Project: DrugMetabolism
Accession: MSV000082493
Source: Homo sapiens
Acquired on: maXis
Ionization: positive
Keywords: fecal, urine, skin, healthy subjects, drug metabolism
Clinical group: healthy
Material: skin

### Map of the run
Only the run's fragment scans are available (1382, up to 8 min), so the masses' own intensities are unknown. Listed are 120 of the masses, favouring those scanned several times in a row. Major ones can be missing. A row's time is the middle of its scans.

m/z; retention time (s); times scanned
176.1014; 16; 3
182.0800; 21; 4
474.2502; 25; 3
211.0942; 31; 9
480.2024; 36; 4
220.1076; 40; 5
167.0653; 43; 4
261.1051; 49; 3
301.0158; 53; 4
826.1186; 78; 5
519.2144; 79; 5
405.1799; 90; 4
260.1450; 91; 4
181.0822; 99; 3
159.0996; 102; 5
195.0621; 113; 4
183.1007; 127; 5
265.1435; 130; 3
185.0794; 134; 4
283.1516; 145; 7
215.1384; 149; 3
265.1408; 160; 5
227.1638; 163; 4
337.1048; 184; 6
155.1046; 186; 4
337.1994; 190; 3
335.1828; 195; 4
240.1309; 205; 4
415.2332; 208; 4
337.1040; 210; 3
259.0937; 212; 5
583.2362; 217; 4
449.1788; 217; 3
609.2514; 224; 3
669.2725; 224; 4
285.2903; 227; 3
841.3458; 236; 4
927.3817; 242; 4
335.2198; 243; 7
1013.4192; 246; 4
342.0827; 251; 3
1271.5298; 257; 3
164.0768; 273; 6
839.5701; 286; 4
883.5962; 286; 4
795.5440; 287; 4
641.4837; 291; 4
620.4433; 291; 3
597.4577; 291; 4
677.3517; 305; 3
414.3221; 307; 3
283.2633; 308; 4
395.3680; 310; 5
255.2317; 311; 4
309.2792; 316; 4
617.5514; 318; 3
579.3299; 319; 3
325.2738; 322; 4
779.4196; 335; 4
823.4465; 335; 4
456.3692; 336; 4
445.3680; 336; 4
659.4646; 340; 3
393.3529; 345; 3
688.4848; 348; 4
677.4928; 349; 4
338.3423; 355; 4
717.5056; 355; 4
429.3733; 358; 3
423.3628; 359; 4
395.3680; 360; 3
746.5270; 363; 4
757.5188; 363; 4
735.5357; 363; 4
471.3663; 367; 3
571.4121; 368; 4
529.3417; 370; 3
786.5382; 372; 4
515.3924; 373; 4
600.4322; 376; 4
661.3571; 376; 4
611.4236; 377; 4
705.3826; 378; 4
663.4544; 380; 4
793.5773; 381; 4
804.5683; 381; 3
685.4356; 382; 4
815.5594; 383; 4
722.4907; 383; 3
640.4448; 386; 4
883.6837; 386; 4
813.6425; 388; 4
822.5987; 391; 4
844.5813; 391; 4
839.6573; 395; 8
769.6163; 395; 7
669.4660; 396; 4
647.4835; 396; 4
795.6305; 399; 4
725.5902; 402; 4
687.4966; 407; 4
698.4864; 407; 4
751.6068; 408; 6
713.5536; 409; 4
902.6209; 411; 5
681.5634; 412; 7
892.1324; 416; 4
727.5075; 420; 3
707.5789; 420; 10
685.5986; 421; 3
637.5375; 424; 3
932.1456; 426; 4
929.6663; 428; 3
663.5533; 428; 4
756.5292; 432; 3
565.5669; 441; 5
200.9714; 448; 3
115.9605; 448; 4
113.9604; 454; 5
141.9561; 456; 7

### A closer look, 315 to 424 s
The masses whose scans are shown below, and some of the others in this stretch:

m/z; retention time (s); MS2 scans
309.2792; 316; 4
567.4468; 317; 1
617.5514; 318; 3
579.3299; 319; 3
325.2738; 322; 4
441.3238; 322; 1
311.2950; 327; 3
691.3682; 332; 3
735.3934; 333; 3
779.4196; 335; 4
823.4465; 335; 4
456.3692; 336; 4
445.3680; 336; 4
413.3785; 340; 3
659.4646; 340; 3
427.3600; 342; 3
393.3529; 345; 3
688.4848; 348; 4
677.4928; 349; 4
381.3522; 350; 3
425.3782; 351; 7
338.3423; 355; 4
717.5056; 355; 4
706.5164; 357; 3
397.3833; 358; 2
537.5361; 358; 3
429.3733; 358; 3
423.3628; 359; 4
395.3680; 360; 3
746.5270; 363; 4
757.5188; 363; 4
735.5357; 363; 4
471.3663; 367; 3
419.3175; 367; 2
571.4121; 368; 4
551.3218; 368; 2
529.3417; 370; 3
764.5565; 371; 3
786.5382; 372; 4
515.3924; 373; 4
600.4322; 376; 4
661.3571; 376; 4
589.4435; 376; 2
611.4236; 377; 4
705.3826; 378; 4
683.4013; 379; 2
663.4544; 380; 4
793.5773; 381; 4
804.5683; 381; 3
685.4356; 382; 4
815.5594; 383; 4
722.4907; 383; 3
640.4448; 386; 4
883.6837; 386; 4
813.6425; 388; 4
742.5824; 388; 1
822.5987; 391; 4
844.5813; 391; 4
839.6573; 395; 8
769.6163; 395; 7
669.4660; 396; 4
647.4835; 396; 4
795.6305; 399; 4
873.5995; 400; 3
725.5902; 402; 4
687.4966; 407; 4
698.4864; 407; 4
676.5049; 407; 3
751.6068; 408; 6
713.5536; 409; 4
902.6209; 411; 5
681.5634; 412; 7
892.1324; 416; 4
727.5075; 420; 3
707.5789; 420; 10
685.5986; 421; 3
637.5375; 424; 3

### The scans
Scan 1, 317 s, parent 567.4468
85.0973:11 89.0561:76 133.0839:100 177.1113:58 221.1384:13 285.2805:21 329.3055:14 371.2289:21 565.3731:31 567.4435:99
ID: Likely formula C30H62O9 ([M+H]+, ion C30H63O9+). (p = 0.94). Class: Organooxygen compounds.
Assigned peaks: 567.4435: C30H63O9+ (precursor); 371.2289: C16H35O9+; 329.3055: C20H41O3+; 285.2805: C18H37O2+; 221.1384: C10H21O5+; 177.1113: C8H17O4+; 133.0839: C6H13O3+
Chance of each structure for C30H62O9 [M+H]+: CCCCCCCCCCCCCCOCCOCCOCCOCCOCCOCCOCCOCCO: 0.49; something else: 0.51

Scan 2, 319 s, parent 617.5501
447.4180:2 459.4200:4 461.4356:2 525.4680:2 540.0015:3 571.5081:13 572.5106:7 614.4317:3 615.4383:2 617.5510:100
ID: Ion formula C40H73O4+; adduct and structure open. (p = 0.94). Class: Fatty Acyls.
Assigned peaks: 617.5510: C40H73O4+ (precursor); 571.5081: C38H67O3+ (C2H6O lost); 461.4356: C31H57O2+; 459.4200: C31H55O2+; 447.4180: C30H55O2+

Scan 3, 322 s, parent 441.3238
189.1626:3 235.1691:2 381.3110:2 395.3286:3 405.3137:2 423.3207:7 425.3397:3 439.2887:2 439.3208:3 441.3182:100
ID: Not annotated.

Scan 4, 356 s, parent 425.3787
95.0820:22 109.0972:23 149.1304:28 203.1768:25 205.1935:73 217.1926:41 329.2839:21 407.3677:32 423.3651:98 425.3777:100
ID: Ion formula C30H49O+; adduct and structure open. (p = 0.99). Class: Prenol lipids.
Assigned peaks: 425.3777: C30H49O+ (precursor); 407.3677: C30H47+ (H2O lost); 329.2839: C23H37O+ (C7H12 lost); 217.1926: C16H25+; 205.1935: C15H25+; 203.1768: C15H23+; 149.1304: C11H17+
Chance of each structure: Protopanaxadiol, CC(C)=CCCC(C)(O)C1CCC2(C)C1C(O)CC1C3(C)CCC(O)C(C)(C)C3CCC12C as [M+H-2H2O]+: 0.26; Betulin, C=C(C)C1CCC2(CO)CCC3(C)C(CCC4C5(C)CCC(O)C(C)(C)C5CCC43C)C12 as [M+H-H2O]+: 0.17; Faradiol, CC1=CCC2(C)C(O)CC3(C)C(CCC4C5(C)CCC(O)C(C)(C)C5CCC43C)C2C1C as [M+H-H2O]+: 0.04; C=C(CCC=C(C)C)C1CCC2(C)C1C(O)CC1C3(C)CCC(O)C(C)(C)C3CCC12C as [M+H-H2O]+: 0.03; something else: 0.50

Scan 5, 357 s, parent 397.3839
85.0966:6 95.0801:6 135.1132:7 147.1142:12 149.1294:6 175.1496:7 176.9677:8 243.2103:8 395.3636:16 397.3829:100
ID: Best ion formula, uncertain: C29H49+.

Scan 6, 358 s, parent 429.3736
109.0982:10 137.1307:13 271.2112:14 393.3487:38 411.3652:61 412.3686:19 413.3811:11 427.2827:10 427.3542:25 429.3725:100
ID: Best ion formula, uncertain: C29H49O2+.

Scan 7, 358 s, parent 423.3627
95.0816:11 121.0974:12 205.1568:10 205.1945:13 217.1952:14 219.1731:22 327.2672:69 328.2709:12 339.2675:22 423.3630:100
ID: Likely formula C30H46O ([M+H]+, ion C30H47O+). (p = 0.84).
Assigned peaks: 423.3630: C30H47O+ (precursor); 339.2675: C24H35O+ (C6H12 lost); 327.2672: C23H35O+ (C7H12 lost); 219.1731: C15H23O+; 217.1952: C16H25+; 205.1945: C15H25+; 205.1568: C14H21O+

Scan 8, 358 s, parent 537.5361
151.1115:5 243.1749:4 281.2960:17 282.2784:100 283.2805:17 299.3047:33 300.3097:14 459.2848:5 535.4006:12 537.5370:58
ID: [M+H]+ of C34H68N2O2; a weak lead is N-[2-(hexadecanoylamino)ethyl]hexadecanamide, CCCCCCCCCCCCCCCC(=O)NCCNC(=O)CCCCCCCCCCCCCCC or something close to it. (p = 0.63). Class: Fatty Acyls. This scan alone may not settle the call.
Assigned peaks: 537.5370: C34H69N2O2+ (precursor); 299.3047: C18H39N2O+; 282.2784: C18H36NO+; 281.2960: C18H37N2+; 151.1115: C10H15O+

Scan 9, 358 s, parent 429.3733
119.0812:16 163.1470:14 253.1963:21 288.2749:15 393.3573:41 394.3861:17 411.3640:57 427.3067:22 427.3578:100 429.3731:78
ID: Best ion formula, uncertain: C29H49O2+.

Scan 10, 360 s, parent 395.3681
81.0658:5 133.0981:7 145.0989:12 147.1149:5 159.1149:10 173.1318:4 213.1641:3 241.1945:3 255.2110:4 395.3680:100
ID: Best ion formula, uncertain: C29H47+. (p = 0.88). Class: Steroids and steroid derivatives.
Assigned peaks: 395.3680: C29H47+ (precursor); 255.2110: C19H27+; 241.1945: C18H25+; 213.1641: C16H21+; 173.1318: C13H17+; 159.1149: C12H15+; 147.1149: C11H15+; 145.0989: C11H13+
Chance of each structure: Ikshusterol, CCC(CCC(C)C1CCC2C3C(O)C=C4CC(O)CCC4(C)C3CCC12C)C(C)C as [M+H-2H2O]+: 0.19; Stigmast-4-ene-3,6-diol, CCC(CCC(C)C1CCC2C3CC(O)C4=CC(O)CCC4(C)C3CCC12C)C(C)C as [M+H-2H2O]+: 0.04; CCC(CCC(C)C1CCC2C3C=CC4=CC=CCC4(C)C3CCC12C)C(C)C as [M+H]+: 0.04; something else: 0.73

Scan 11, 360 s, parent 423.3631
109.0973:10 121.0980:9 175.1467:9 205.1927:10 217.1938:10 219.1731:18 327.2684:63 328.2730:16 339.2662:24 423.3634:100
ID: Likely formula C30H46O ([M+H]+, ion C30H47O+). (p = 0.84).
Assigned peaks: 423.3634: C30H47O+ (precursor); 339.2662: C24H35O+ (C6H12 lost); 327.2684: C23H35O+ (C7H12 lost); 219.1731: C15H23O+; 217.1938: C16H25+; 205.1927: C15H25+; 175.1467: C13H19+

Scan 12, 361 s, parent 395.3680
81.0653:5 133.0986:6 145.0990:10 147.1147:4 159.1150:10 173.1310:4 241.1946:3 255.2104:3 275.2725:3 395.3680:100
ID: Best ion formula, uncertain: C29H47+. (p = 0.88). Class: Steroids and steroid derivatives.
Assigned peaks: 395.3680: C29H47+ (precursor); 275.2725: C20H35+; 255.2104: C19H27+; 241.1946: C18H25+; 173.1310: C13H17+; 159.1150: C12H15+; 147.1147: C11H15+; 145.0990: C11H13+
Chance of each structure: Ikshusterol, CCC(CCC(C)C1CCC2C3C(O)C=C4CC(O)CCC4(C)C3CCC12C)C(C)C as [M+H-2H2O]+: 0.19; Stigmast-4-ene-3,6-diol, CCC(CCC(C)C1CCC2C3CC(O)C4=CC(O)CCC4(C)C3CCC12C)C(C)C as [M+H-2H2O]+: 0.04; CCC(CCC(C)C1CCC2C3C=CC4=CC=CCC4(C)C3CCC12C)C(C)C as [M+H]+: 0.04; something else: 0.73

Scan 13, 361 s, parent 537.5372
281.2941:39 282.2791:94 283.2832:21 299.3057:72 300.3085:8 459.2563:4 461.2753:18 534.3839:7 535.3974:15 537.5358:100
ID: [M+H]+ of C34H68N2O2; a weak lead is N-[2-(hexadecanoylamino)ethyl]hexadecanamide, CCCCCCCCCCCCCCCC(=O)NCCNC(=O)CCCCCCCCCCCCCCC or something close to it. (p = 0.63). Class: Fatty Acyls. This scan alone may not settle the call.
Assigned peaks: 537.5358: C34H69N2O2+ (precursor); 299.3057: C18H39N2O+; 282.2791: C18H36NO+; 281.2941: C18H37N2+

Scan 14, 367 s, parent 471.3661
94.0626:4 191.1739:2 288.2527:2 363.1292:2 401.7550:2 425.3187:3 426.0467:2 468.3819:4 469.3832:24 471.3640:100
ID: Best ion formula, uncertain: C27H51O6+. This scan alone may not settle the call.

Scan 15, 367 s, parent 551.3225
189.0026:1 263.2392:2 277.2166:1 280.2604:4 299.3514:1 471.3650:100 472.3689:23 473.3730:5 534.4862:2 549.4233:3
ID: Likely formula C25H52O9S ([M+Na]+, ion C25H52NaO9S+). (p = 0.88).
Assigned peaks: 471.3650: C25H52NaO6+ (SO3 lost)
Chance of each structure for C25H52O9S [M+Na]+: CCCCCCCCCCCCCCCOCCOCCOCCOCCOCCOS(=O)(=O)O: 0.39; CCCCCCCCCCCCCCCCOCC(O)COCCOCCOCCOS(=O)(=O)O (in silico): 0.03; something else: 0.58

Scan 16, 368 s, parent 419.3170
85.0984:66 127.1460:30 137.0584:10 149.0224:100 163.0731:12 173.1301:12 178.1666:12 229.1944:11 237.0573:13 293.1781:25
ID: Best ion formula, uncertain: C26H43O4+. (p = 0.64). Class: Benzene and substituted derivatives.
Assigned peaks: 229.1944: C17H25+; 173.1301: C13H17+; 163.0731: C10H11O2+; 149.0224: C8H5O3+; 137.0584: C8H9O2+; 127.1460: C9H19+

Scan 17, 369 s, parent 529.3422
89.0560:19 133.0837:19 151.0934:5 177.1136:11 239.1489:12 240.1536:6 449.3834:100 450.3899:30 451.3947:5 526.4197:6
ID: Comes out with scan 15, and the two masses fit one molecule, C25H52O9S, as [M+Na]+ there and [M+H]+ here. So this ion is probably C25H53O9S+.
Assigned peaks: 449.3834: C25H53O6+ (SO3 lost); 239.1489: C10H23O6+; 133.0837: C6H13O3+

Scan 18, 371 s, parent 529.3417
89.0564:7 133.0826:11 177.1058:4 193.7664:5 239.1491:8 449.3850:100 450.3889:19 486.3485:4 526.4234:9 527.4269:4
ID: Comes out with scan 15, and the two masses fit one molecule, C25H52O9S, as [M+Na]+ there and [M+H]+ here. So this ion is probably C25H53O9S+.
Assigned peaks: 449.3850: C25H53O6+ (SO3 lost); 239.1491: C10H23O6+

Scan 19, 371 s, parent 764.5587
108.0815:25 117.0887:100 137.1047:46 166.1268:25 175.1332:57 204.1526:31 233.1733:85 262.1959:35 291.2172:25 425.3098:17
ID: Best ion formula, uncertain: C42H79NNaO9+. This ion alone may not settle the call.

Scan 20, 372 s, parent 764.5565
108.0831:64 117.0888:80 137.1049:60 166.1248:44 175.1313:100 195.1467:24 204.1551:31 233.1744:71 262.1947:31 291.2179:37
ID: Tentatively the lipid HexCer 36:2;O3 (C42H79NO9, [M+Na]+). This ion alone may not settle the call. (p = 0.50).
Assigned peaks: 233.1744: C12H25O4+; 175.1313: C9H19O3+; 117.0888: C6H13O2+

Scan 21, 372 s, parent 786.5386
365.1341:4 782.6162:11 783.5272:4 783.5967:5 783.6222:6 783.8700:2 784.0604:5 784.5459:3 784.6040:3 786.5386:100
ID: Appears at about the same time as scan 20, and the two masses fit one molecule, C42H79NO9, as [M+Na]+ there and [M+2Na-H]+ here. Without that clue: Best ion formula, uncertain: C46H77NO7P+. This ion alone may not settle the call.

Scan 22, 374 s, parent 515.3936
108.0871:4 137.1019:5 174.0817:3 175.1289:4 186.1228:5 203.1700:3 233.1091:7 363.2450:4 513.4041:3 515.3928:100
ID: Unknown.

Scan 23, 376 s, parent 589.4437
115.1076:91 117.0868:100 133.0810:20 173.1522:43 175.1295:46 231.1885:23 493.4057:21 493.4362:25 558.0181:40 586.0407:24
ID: Not annotated.

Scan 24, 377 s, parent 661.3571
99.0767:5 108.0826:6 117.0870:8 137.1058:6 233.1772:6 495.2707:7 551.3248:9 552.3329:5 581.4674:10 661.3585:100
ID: Best ion formula, uncertain: C36H53O11+. This spectrum alone may not be enough to confirm it.

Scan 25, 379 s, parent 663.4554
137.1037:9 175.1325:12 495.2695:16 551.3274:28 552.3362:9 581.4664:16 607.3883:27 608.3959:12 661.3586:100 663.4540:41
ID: Best ion formula, uncertain: C42H64O4P+.

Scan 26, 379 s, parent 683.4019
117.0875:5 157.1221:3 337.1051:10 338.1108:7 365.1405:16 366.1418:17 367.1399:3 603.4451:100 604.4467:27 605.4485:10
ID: Likely formula C31H64O12S ([M+Na]+, ion C31H64NaO12S+). (p = 0.86).
Assigned peaks: 603.4451: C31H64NaO9+ (SO3 lost)
Chance of each structure for C31H64O12S [M+Na]+: CCCCCCCCCCCCCCCOCCOCCOCCOCCOCCOCCOCCOCCOS(=O)(=O)O (in silico): 0.19; something else: 0.81

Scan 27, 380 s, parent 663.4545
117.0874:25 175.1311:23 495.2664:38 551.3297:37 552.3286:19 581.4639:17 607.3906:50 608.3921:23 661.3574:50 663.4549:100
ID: [M+H]+ of C42H63O4P; a weak lead is Tris(2,4-di-tert-butylphenyl)phosphate, CC(C)(C)c1ccc(OP(=O)(Oc2ccc(C(C)(C)C)cc2C(C)(C)C)Oc2ccc(C(C)(C)C)cc2C(C)(C)C)c(C(C)(C)C)c1 or something close to it. (p = 0.58). Class: Organic phosphoric acids and derivatives.
Assigned peaks: 663.4549: C42H64O4P+ (precursor); 607.3906: C38H56O4P+ (C4H8 lost); 581.4639: C42H61O+ (H3O3P lost); 551.3297: C34H48O4P+; 495.2664: C30H40O4P+
Chance of each structure for C42H63O4P [M+H]+: Tris(2,4-di-tert-butylphenyl)phosphate, CC(C)(C)c1ccc(OP(=O)(Oc2ccc(C(C)(C)C)cc2C(C)(C)C)Oc2ccc(C(C)(C)C)cc2C(C)(C)C)c(C(C)(C)C)c1: 0.45; tris(2,6-ditert-butylphenyl) phosphate, CC(C)(C)c1cccc(C(C)(C)C)c1OP(=O)(Oc1c(C(C)(C)C)cccc1C(C)(C)C)Oc1c(C(C)(C)C)cccc1C(C)(C)C: 0.05; something else: 0.50

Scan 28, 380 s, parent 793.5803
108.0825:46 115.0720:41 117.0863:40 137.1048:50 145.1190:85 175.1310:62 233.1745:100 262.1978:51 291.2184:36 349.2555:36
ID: Best ion formula, uncertain: C44H83NaO8P+. This ion alone may not settle the call.

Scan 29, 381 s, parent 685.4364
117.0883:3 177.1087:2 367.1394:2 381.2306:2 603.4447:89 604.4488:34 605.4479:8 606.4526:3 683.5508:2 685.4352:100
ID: Appears at about the same time as scan 27, and the two masses fit one molecule, C42H63O4P, as [M+H]+ there and [M+Na]+ here. [M+Na]+ of C42H63O4P; a weak lead is Tris(2,4-di-tert-butylphenyl)phosphate, CC(C)(C)c1ccc(OP(=O)(Oc2ccc(C(C)(C)C)cc2C(C)(C)C)Oc2ccc(C(C)(C)C)cc2C(C)(C)C)c(C(C)(C)C)c1 or something close to it. This ion alone may not settle the call. (p = 0.54).
Assigned peaks: 685.4352: C42H63NaO4P+ (precursor); 603.4447: C42H60NaO+ (H3O3P lost)

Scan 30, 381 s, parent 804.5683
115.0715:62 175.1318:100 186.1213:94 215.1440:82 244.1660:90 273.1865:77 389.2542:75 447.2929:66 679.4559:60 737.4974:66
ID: Best ion formula, uncertain: C45H79N3O7P+. This ion alone may not settle the call. (p = 0.52).
Assigned peaks: 737.4974: C44H70N2O5P+; 447.2929: C22H44N2O5P+; 273.1865: C18H25O2+; 215.1440: C15H19O+; 186.1213: C8H16N3O2+; 175.1318: C9H19O3+

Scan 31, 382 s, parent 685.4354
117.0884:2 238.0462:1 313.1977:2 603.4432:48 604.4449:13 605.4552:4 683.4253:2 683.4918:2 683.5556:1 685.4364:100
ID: Appears at about the same time as scan 27, and the two masses fit one molecule, C42H63O4P, as [M+H]+ there and [M+Na]+ here. The ion is then C42H63NaO4P+.

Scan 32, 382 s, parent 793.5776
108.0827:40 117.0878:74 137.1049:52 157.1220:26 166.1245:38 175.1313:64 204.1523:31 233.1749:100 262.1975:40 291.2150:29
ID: Best ion formula, uncertain: C46H82O8P+. This ion alone may not settle the call.

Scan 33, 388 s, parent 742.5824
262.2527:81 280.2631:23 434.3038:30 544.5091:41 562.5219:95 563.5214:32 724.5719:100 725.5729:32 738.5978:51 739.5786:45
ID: Likely formula C42H79NO9 ([M+H]+, ion C42H80NO9+). (p = 0.90). Class: Sphingolipids.
Assigned peaks: 724.5719: C42H78NO8+ (H2O lost); 563.5214: C40H67O+; 562.5219: C36H68NO3+; 544.5091: C36H66NO2+; 280.2631: C18H34NO+; 262.2527: C18H32N+

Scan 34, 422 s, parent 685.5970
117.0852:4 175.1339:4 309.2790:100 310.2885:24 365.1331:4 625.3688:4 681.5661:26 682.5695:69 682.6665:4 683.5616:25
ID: Formula candidates: C41H81O7+ 0.34.

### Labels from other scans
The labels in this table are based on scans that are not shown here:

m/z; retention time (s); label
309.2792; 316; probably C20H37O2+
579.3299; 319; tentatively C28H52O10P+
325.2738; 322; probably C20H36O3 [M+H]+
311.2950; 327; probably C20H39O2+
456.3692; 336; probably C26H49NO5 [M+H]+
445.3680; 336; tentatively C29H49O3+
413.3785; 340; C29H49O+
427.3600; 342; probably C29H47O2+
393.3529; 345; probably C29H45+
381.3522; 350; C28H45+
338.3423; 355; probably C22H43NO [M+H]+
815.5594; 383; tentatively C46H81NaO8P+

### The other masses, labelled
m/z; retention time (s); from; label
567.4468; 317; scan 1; probably C30H62O9 [M+H]+, in a PEG-type series, so probably a contaminant
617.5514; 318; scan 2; C40H73O4+
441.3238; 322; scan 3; unknown
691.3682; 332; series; likely an ethoxylated polymer, one of a series with steps of C2H4O
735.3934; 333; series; likely an ethoxylated polymer, one of a series with steps of C2H4O
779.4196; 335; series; likely an ethoxylated polymer, one of a series with steps of C2H4O
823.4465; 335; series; likely an ethoxylated polymer, one of a series with steps of C2H4O
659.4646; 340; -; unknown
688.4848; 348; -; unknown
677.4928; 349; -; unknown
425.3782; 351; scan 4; C30H49O+
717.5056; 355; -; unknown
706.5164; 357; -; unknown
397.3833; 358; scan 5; tentatively C29H49+
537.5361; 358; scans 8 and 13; tentatively N-[2-(hexadecanoylamino)ethyl]hexadecanamide or an isomer, C34H68N2O2 [M+H]+, usually a lab contaminant
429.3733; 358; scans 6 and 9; tentatively C29H49O2+
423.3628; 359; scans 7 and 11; probably C30H46O [M+H]+
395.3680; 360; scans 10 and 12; tentatively C29H47+
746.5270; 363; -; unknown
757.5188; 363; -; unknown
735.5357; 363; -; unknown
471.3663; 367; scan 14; tentatively C27H51O6+
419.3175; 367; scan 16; tentatively C26H43O4+
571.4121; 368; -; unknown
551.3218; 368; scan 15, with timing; probably [M+Na]+ of the molecule that gives 529.3417 (C25H52O9S)
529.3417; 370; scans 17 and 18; probably C25H52O9S [M+H]+
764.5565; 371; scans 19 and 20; tentatively HexCer 36:2;O3, C42H79NO9 [M+Na]+
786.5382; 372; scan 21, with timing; tentatively C46H77NO7P+, though it may just be [M+2Na-H]+ of the molecule that gives 764.5565 (tentatively HexCer 36:2;O3)
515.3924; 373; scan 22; unknown
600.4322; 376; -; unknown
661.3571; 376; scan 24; tentatively C36H53O11+
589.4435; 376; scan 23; unknown
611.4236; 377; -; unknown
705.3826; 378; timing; probably [M+2Na-H]+ of the molecule that gives 683.4013 (C31H64O12S)
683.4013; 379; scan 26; probably C31H64O12S [M+Na]+
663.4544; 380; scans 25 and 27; tentatively Tris(2,4-di-tert-butylphenyl)phosphate or an isomer, C42H63O4P [M+H]+, usually a lab contaminant
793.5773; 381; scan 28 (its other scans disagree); tentatively C44H83NaO8P+
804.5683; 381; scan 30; tentatively C45H79N3O7P+
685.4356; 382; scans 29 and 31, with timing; probably [M+Na]+ of the molecule that gives 663.4544 (tentatively Tris(2,4-di-tert-butylphenyl)phosphate or an isomer), usually a lab contaminant
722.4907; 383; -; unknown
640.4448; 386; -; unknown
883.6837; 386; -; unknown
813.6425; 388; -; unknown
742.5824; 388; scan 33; probably C42H79NO9 [M+H]+
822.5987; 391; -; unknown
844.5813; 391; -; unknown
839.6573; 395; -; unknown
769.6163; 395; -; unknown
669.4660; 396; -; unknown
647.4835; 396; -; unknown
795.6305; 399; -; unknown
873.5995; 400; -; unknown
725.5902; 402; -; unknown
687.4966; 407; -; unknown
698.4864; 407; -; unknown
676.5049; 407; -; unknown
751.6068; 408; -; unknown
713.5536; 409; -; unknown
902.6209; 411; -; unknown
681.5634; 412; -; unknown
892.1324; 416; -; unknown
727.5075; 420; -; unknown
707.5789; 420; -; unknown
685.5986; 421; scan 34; unknown
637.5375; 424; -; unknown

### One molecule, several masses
- At 370 s, 2 masses probably come from one molecule, C25H52O9S: 529.3417 [M+H]+ and 551.3218 [M+Na]+.
- At 379 s, 2 masses probably come from one molecule, C31H64O12S: 683.4013 [M+Na]+ and 705.3826 [M+2Na-H]+.
- At 380 s, 2 masses probably come from one molecule, tentatively Tris(2,4-di-tert-butylphenyl)phosphate or an isomer (C42H63O4P), usually a lab contaminant: 663.4544 [M+H]+ and 685.4356 [M+Na]+.